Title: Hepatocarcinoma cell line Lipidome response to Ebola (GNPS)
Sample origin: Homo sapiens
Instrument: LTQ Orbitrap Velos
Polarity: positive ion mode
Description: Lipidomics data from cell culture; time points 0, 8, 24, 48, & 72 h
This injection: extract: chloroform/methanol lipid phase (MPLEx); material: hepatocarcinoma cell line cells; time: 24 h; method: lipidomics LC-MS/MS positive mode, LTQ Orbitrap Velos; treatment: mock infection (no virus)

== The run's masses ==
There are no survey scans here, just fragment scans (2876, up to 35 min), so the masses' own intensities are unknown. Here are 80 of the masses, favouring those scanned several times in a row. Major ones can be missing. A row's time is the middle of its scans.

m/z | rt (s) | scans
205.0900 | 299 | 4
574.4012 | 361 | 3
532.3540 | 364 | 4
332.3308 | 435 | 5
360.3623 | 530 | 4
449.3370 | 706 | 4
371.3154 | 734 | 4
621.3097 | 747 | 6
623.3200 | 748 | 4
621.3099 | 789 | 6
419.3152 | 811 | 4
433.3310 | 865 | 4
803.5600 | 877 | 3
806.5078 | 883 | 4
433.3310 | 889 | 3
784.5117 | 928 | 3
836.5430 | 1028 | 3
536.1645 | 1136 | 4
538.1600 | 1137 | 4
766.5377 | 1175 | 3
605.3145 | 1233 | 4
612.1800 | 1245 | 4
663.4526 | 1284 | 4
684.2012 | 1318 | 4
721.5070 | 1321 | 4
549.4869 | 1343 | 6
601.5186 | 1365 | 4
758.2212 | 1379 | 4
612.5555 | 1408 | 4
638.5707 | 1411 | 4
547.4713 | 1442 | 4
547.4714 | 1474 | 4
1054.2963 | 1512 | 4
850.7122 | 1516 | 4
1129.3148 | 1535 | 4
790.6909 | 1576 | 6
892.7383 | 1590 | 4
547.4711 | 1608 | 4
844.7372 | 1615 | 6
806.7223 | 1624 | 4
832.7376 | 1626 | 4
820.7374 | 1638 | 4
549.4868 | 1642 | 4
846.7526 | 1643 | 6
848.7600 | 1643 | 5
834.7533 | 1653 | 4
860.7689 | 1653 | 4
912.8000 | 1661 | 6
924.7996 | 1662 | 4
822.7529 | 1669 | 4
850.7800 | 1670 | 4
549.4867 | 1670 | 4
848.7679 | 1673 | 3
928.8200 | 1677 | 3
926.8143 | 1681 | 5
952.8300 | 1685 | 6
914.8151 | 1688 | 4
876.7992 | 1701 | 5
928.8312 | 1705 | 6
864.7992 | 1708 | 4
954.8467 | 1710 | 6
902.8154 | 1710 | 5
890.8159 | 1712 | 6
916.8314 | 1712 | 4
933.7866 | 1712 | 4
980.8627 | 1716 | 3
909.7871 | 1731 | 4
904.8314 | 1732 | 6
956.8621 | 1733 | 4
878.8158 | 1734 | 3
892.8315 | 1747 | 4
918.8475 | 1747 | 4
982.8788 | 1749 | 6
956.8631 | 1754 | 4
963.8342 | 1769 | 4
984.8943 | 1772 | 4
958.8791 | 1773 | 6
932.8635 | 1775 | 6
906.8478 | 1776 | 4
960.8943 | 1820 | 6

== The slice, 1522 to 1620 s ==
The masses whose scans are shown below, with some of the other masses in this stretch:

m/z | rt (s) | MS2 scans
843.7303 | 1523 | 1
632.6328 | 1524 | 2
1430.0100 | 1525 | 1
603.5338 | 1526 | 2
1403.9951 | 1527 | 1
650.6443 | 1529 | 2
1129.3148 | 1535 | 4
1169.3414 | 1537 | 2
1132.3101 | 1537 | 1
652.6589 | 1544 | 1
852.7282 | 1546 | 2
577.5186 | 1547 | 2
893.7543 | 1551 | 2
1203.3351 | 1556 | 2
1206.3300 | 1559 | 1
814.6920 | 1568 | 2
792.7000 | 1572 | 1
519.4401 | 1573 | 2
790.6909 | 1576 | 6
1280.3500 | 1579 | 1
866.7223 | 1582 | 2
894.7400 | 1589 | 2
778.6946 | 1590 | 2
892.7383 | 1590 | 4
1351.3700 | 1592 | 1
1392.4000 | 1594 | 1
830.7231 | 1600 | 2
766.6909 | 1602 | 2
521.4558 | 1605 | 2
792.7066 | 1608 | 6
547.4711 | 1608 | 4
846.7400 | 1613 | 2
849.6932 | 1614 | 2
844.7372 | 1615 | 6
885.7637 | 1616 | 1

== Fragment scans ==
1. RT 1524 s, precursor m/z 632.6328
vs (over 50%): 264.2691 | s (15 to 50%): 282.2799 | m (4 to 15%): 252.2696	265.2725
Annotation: [M+H-H2O]+ of Cer 18:1;O2/24:0, C42H83NO3 (rule-based lipid annotation).
Peaks:
  m/z 252.2696 C17H34N+
  m/z 264.2691 C18H34N+
  m/z 282.2799 C18H36NO+

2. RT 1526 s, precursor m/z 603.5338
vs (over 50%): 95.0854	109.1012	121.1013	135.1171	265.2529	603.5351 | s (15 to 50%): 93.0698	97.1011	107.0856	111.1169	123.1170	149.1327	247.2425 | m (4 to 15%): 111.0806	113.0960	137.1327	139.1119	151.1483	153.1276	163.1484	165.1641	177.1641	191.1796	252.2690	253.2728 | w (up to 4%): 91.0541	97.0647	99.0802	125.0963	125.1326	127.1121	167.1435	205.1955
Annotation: Ion C39H71O4+, likely [M+H-H2O]+ of C39H72O5; structure open. Class: Glycerolipids.
Peaks:
  m/z 93.0698 C7H9+
  m/z 95.0854 C7H11+
  m/z 97.0647 C6H9O+
  m/z 97.1011 C7H13+
  m/z 107.0856 C8H11+
  m/z 109.1012 C8H13+
  m/z 111.0806 C7H11O+
  m/z 111.1169 C8H15+
  m/z 113.0960 C7H13O+
  m/z 121.1013 C9H13+
  m/z 123.1170 C9H15+
  m/z 135.1171 C10H15+
  m/z 137.1327 C10H17+
  m/z 139.1119 C9H15O+
  m/z 149.1327 C11H17+
  m/z 151.1483 C11H19+
  m/z 153.1276 C10H17O+
  m/z 163.1484 C12H19+
  m/z 165.1641 C12H21+
  m/z 167.1435 C11H19O+
  m/z 177.1641 C13H21+
  m/z 191.1796 C14H23+
  m/z 247.2425 C18H31+
  m/z 265.2529 C18H33O+
  m/z 603.5351 C39H71O4+ (precursor)

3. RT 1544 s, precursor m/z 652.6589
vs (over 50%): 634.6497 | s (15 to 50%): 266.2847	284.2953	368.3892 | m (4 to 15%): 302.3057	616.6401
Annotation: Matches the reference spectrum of Cer 42:0;O2: C42H85NO3, ion [M+H]+. Class: ceramide.
Peaks:
  m/z 266.2847 C18H36N+
  m/z 284.2953 C18H38NO+
  m/z 302.3057 C18H40NO2+
  m/z 368.3892 C24H50NO+
  m/z 616.6401 C42H82NO+ (2 H2O lost)
  m/z 634.6497 C42H84NO2+ (H2O lost)

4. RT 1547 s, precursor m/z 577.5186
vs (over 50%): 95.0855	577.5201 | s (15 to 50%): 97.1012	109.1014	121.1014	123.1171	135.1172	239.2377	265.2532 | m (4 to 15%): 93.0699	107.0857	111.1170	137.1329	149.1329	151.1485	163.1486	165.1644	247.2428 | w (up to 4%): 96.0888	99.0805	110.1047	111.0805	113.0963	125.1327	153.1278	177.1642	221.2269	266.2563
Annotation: Ion formula C37H69O4+; adduct and structure open. Class: Glycerolipids.
Peaks:
  m/z 93.0699 C7H9+
  m/z 95.0855 C7H11+
  m/z 97.1012 C7H13+
  m/z 107.0857 C8H11+
  m/z 109.1014 C8H13+
  m/z 111.1170 C8H15+
  m/z 121.1014 C9H13+
  m/z 123.1171 C9H15+
  m/z 125.1327 C9H17+
  m/z 135.1172 C10H15+
  m/z 137.1329 C10H17+
  m/z 149.1329 C11H17+
  m/z 151.1485 C11H19+
  m/z 163.1486 C12H19+
  m/z 165.1644 C12H21+
  m/z 177.1642 C13H21+
  m/z 221.2269 C16H29+
  m/z 239.2377 C16H31O+
  m/z 247.2428 C18H31+
  m/z 265.2532 C18H33O+
  m/z 577.5201 C37H69O4+ (precursor)

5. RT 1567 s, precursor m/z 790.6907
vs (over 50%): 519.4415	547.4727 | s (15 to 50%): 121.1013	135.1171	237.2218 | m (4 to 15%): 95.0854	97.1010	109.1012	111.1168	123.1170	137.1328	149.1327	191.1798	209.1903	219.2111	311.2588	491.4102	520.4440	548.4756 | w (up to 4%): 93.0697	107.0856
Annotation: [M+NH4]+ of TG 46:3, C49H88O6 (rule-based lipid annotation).
Peaks:
  m/z 95.0854 C7H11+
  m/z 97.1010 C7H13+
  m/z 109.1012 C8H13+
  m/z 111.1168 C8H15+
  m/z 121.1013 C9H13+
  m/z 123.1170 C9H15+
  m/z 135.1171 C10H15+
  m/z 137.1328 C10H17+
  m/z 149.1327 C11H17+
  m/z 191.1798 C14H23+
  m/z 209.1903 C14H25O+
  m/z 219.2111 C16H27+
  m/z 237.2218 C16H29O+
  m/z 311.2588 C19H35O3+
  m/z 491.4102 C31H55O4+
  m/z 519.4415 C33H59O4+
  m/z 547.4727 C35H63O4+

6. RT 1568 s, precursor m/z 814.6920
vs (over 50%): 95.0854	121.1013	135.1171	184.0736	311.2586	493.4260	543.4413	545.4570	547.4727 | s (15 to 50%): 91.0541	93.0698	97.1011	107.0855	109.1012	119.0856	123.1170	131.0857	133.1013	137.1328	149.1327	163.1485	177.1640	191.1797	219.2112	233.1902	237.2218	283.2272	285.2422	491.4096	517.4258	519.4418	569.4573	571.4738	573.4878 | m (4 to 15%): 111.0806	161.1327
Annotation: triacylglycerol; TG 48:5; C51H88O6; [M+NH4]+.
Peaks:
  m/z 91.0541 C7H7+
  m/z 93.0698 C7H9+
  m/z 95.0854 C7H11+
  m/z 97.1011 C7H13+
  m/z 107.0855 C8H11+
  m/z 109.1012 C8H13+
  m/z 111.0806 C7H11O+
  m/z 119.0856 C9H11+
  m/z 121.1013 C9H13+
  m/z 123.1170 C9H15+
  m/z 131.0857 C10H11+
  m/z 133.1013 C10H13+
  m/z 135.1171 C10H15+
  m/z 137.1328 C10H17+
  m/z 149.1327 C11H17+
  m/z 161.1327 C12H17+
  m/z 163.1485 C12H19+
  m/z 177.1640 C13H21+
  m/z 191.1797 C14H23+
  m/z 219.2112 C16H27+
  m/z 233.1902 C16H25O+
  m/z 237.2218 C16H29O+
  m/z 283.2272 C17H31O3+
  m/z 285.2422 C17H33O3+
  m/z 311.2586 C19H35O3+
  m/z 491.4096 C31H55O4+
  m/z 493.4260 C31H57O4+
  m/z 517.4258 C33H57O4+
  m/z 519.4418 C33H59O4+
  m/z 543.4413 C35H59O4+
  m/z 545.4570 C35H61O4+
  m/z 547.4727 C35H63O4+
  m/z 569.4573 C37H61O4+
  m/z 571.4738 C37H63O4+
  m/z 573.4878 C37H65O4+

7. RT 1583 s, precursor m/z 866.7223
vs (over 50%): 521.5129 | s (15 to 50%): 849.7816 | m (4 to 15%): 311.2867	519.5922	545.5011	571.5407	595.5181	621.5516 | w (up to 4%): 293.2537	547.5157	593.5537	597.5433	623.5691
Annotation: Ion formula C55H96NO6+; adduct and structure open. This scan alone may not settle the call.

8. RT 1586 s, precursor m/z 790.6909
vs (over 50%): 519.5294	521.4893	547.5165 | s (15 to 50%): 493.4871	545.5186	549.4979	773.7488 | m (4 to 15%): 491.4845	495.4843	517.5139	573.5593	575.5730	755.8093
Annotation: Ion formula C49H92NO6+; adduct and structure open. This scan alone may not settle the call.

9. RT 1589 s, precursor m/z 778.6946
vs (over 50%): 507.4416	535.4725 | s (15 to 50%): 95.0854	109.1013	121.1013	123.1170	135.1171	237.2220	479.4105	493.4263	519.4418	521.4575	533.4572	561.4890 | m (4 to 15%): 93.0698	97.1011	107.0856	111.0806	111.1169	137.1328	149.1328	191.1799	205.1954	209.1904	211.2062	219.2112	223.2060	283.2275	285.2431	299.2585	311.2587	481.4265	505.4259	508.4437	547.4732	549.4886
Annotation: Lipid: TG 45:2 (C48H88O6, [M+NH4]+).
Peaks:
  m/z 93.0698 C7H9+
  m/z 95.0854 C7H11+
  m/z 97.1011 C7H13+
  m/z 107.0856 C8H11+
  m/z 109.1013 C8H13+
  m/z 111.0806 C7H11O+
  m/z 111.1169 C8H15+
  m/z 121.1013 C9H13+
  m/z 123.1170 C9H15+
  m/z 135.1171 C10H15+
  m/z 137.1328 C10H17+
  m/z 149.1328 C11H17+
  m/z 191.1799 C14H23+
  m/z 205.1954 C15H25+
  m/z 209.1904 C14H25O+
  m/z 211.2062 C14H27O+
  m/z 219.2112 C16H27+
  m/z 223.2060 C15H27O+
  m/z 237.2220 C16H29O+
  m/z 283.2275 C17H31O3+
  m/z 285.2431 C17H33O3+
  m/z 299.2585 C18H35O3+
  m/z 311.2587 C19H35O3+
  m/z 479.4105 C30H55O4+
  m/z 481.4265 C30H57O4+
  m/z 493.4263 C31H57O4+
  m/z 505.4259 C32H57O4+
  m/z 507.4416 C32H59O4+
  m/z 519.4418 C33H59O4+
  m/z 521.4575 C33H61O4+
  m/z 533.4572 C34H61O4+
  m/z 535.4725 C34H63O4+
  m/z 547.4732 C35H63O4+
  m/z 549.4886 C35H65O4+
  m/z 561.4890 C36H65O4+

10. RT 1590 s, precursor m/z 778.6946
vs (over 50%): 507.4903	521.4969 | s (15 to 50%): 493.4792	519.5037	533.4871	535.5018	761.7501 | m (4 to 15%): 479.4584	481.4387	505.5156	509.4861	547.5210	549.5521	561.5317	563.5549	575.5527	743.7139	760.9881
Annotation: Ion formula C48H92NO6+; adduct and structure open. This scan alone may not settle the call.

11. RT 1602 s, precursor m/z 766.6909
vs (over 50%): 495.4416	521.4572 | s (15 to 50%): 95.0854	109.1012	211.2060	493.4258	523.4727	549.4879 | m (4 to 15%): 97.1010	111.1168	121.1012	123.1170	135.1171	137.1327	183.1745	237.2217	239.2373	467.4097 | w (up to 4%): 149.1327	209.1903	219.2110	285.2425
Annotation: triacylglycerol; TG 44:1; C47H88O6; [M+NH4]+.
Peaks:
  m/z 95.0854 C7H11+
  m/z 97.1010 C7H13+
  m/z 109.1012 C8H13+
  m/z 111.1168 C8H15+
  m/z 121.1012 C9H13+
  m/z 123.1170 C9H15+
  m/z 135.1171 C10H15+
  m/z 137.1327 C10H17+
  m/z 183.1745 C12H23O+
  m/z 211.2060 C14H27O+
  m/z 237.2217 C16H29O+
  m/z 239.2373 C16H31O+
  m/z 467.4097 C29H55O4+
  m/z 493.4258 C31H57O4+
  m/z 495.4416 C31H59O4+
  m/z 521.4572 C33H61O4+
  m/z 523.4727 C33H63O4+
  m/z 549.4879 C35H65O4+

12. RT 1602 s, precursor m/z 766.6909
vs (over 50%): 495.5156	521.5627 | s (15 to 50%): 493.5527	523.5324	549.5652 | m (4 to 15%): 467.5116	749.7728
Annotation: Tentative composition C47H92NO6+. This scan alone may not settle the call.

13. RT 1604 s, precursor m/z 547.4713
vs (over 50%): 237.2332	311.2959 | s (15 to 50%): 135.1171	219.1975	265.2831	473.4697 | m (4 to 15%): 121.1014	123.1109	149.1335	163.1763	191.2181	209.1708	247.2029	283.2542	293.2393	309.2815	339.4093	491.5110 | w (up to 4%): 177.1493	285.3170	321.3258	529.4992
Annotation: Tentative composition C35H63O4+.

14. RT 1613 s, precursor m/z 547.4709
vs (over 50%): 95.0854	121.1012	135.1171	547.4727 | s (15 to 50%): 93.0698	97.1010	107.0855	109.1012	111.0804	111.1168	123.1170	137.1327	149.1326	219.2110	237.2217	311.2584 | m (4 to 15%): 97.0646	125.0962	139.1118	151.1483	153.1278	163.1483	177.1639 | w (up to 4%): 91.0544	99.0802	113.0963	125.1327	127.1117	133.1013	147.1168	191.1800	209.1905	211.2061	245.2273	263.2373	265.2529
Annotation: Ion formula C35H63O4+; adduct and structure open. Class: Glycerolipids.
Peaks:
  m/z 91.0544 C7H7+
  m/z 93.0698 C7H9+
  m/z 95.0854 C7H11+
  m/z 97.0646 C6H9O+
  m/z 97.1010 C7H13+
  m/z 99.0802 C6H11O+
  m/z 107.0855 C8H11+
  m/z 109.1012 C8H13+
  m/z 111.0804 C7H11O+
  m/z 111.1168 C8H15+
  m/z 121.1012 C9H13+
  m/z 123.1170 C9H15+
  m/z 125.0962 C8H13O+
  m/z 135.1171 C10H15+
  m/z 137.1327 C10H17+
  m/z 139.1118 C9H15O+
  m/z 149.1326 C11H17+
  m/z 151.1483 C11H19+
  m/z 153.1278 C10H17O+
  m/z 163.1483 C12H19+
  m/z 177.1639 C13H21+
  m/z 191.1800 C14H23+
  m/z 209.1905 C14H25O+
  m/z 219.2110 C16H27+
  m/z 237.2217 C16H29O+
  m/z 263.2373 C18H31O+
  m/z 265.2529 C18H33O+
  m/z 311.2584 C19H35O3+
  m/z 547.4727 C35H63O4+ (precursor)

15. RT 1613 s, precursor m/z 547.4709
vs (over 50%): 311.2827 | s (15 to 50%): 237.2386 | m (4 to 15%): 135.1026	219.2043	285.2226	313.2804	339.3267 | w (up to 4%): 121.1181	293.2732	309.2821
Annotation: Ion formula C35H63O4+; adduct and structure open. This scan alone may not settle the call. Much of the strong signal is not assigned to this ion.

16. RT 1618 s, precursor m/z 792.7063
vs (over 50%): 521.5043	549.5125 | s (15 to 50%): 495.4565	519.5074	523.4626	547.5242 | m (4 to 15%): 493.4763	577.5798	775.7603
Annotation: Tentative composition C49H94NO6+.

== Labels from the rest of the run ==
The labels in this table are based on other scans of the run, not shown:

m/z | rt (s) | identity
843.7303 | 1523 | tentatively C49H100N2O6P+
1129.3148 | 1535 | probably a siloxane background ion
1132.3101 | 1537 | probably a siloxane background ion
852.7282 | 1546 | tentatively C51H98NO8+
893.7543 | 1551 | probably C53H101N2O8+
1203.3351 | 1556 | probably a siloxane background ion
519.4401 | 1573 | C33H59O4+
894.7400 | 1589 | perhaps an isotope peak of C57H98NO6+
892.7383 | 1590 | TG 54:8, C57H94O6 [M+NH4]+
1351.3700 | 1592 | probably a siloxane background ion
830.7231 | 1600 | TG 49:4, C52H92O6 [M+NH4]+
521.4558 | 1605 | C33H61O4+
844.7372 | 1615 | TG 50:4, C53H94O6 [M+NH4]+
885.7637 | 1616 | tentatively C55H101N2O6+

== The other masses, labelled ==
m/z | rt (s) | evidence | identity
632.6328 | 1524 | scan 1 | Cer 18:1;O2/24:0, C42H83NO3 [M+H-H2O]+
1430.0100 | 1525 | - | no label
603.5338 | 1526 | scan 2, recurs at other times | probably C39H72O5 [M+H-H2O]+ (perhaps background, or a peak's tail)
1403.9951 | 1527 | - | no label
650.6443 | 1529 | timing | probably [M+H]+ of the molecule that gives 632.6328 (Cer 18:1;O2/24:0)
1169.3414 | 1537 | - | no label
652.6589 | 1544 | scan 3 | putatively Cer 42:0;O2, C42H85NO3 [M+H]+
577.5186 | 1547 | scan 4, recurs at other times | C37H69O4+ (perhaps background, or a peak's tail)
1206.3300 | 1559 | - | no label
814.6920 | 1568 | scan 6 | TG 48:5, C51H88O6 [M+NH4]+
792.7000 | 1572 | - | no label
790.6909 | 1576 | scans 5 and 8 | TG 46:3, C49H88O6 [M+NH4]+
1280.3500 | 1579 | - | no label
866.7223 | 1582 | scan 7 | probably C55H96NO6+
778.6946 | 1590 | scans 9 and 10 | TG 45:2, C48H88O6 [M+NH4]+
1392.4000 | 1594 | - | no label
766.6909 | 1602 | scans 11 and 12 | TG 44:1, C47H88O6 [M+NH4]+
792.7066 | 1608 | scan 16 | tentatively C49H94NO6+
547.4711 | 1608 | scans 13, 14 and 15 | tentatively C35H63O4+
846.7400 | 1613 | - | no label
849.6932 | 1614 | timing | probably [M+Na]+ of the molecule that gives 844.7372 (TG 50:4)

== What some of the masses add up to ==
- At 1524 s, 2 masses probably come from one molecule, Cer 18:1;O2/24:0 (C42H83NO3): 632.6328 [M+H-H2O]+ and 650.6443 [M+H]+.
- At 1615 s, 2 masses probably come from one molecule, TG 50:4 (C53H94O6): 844.7372 [M+NH4]+ and 849.6932 [M+Na]+.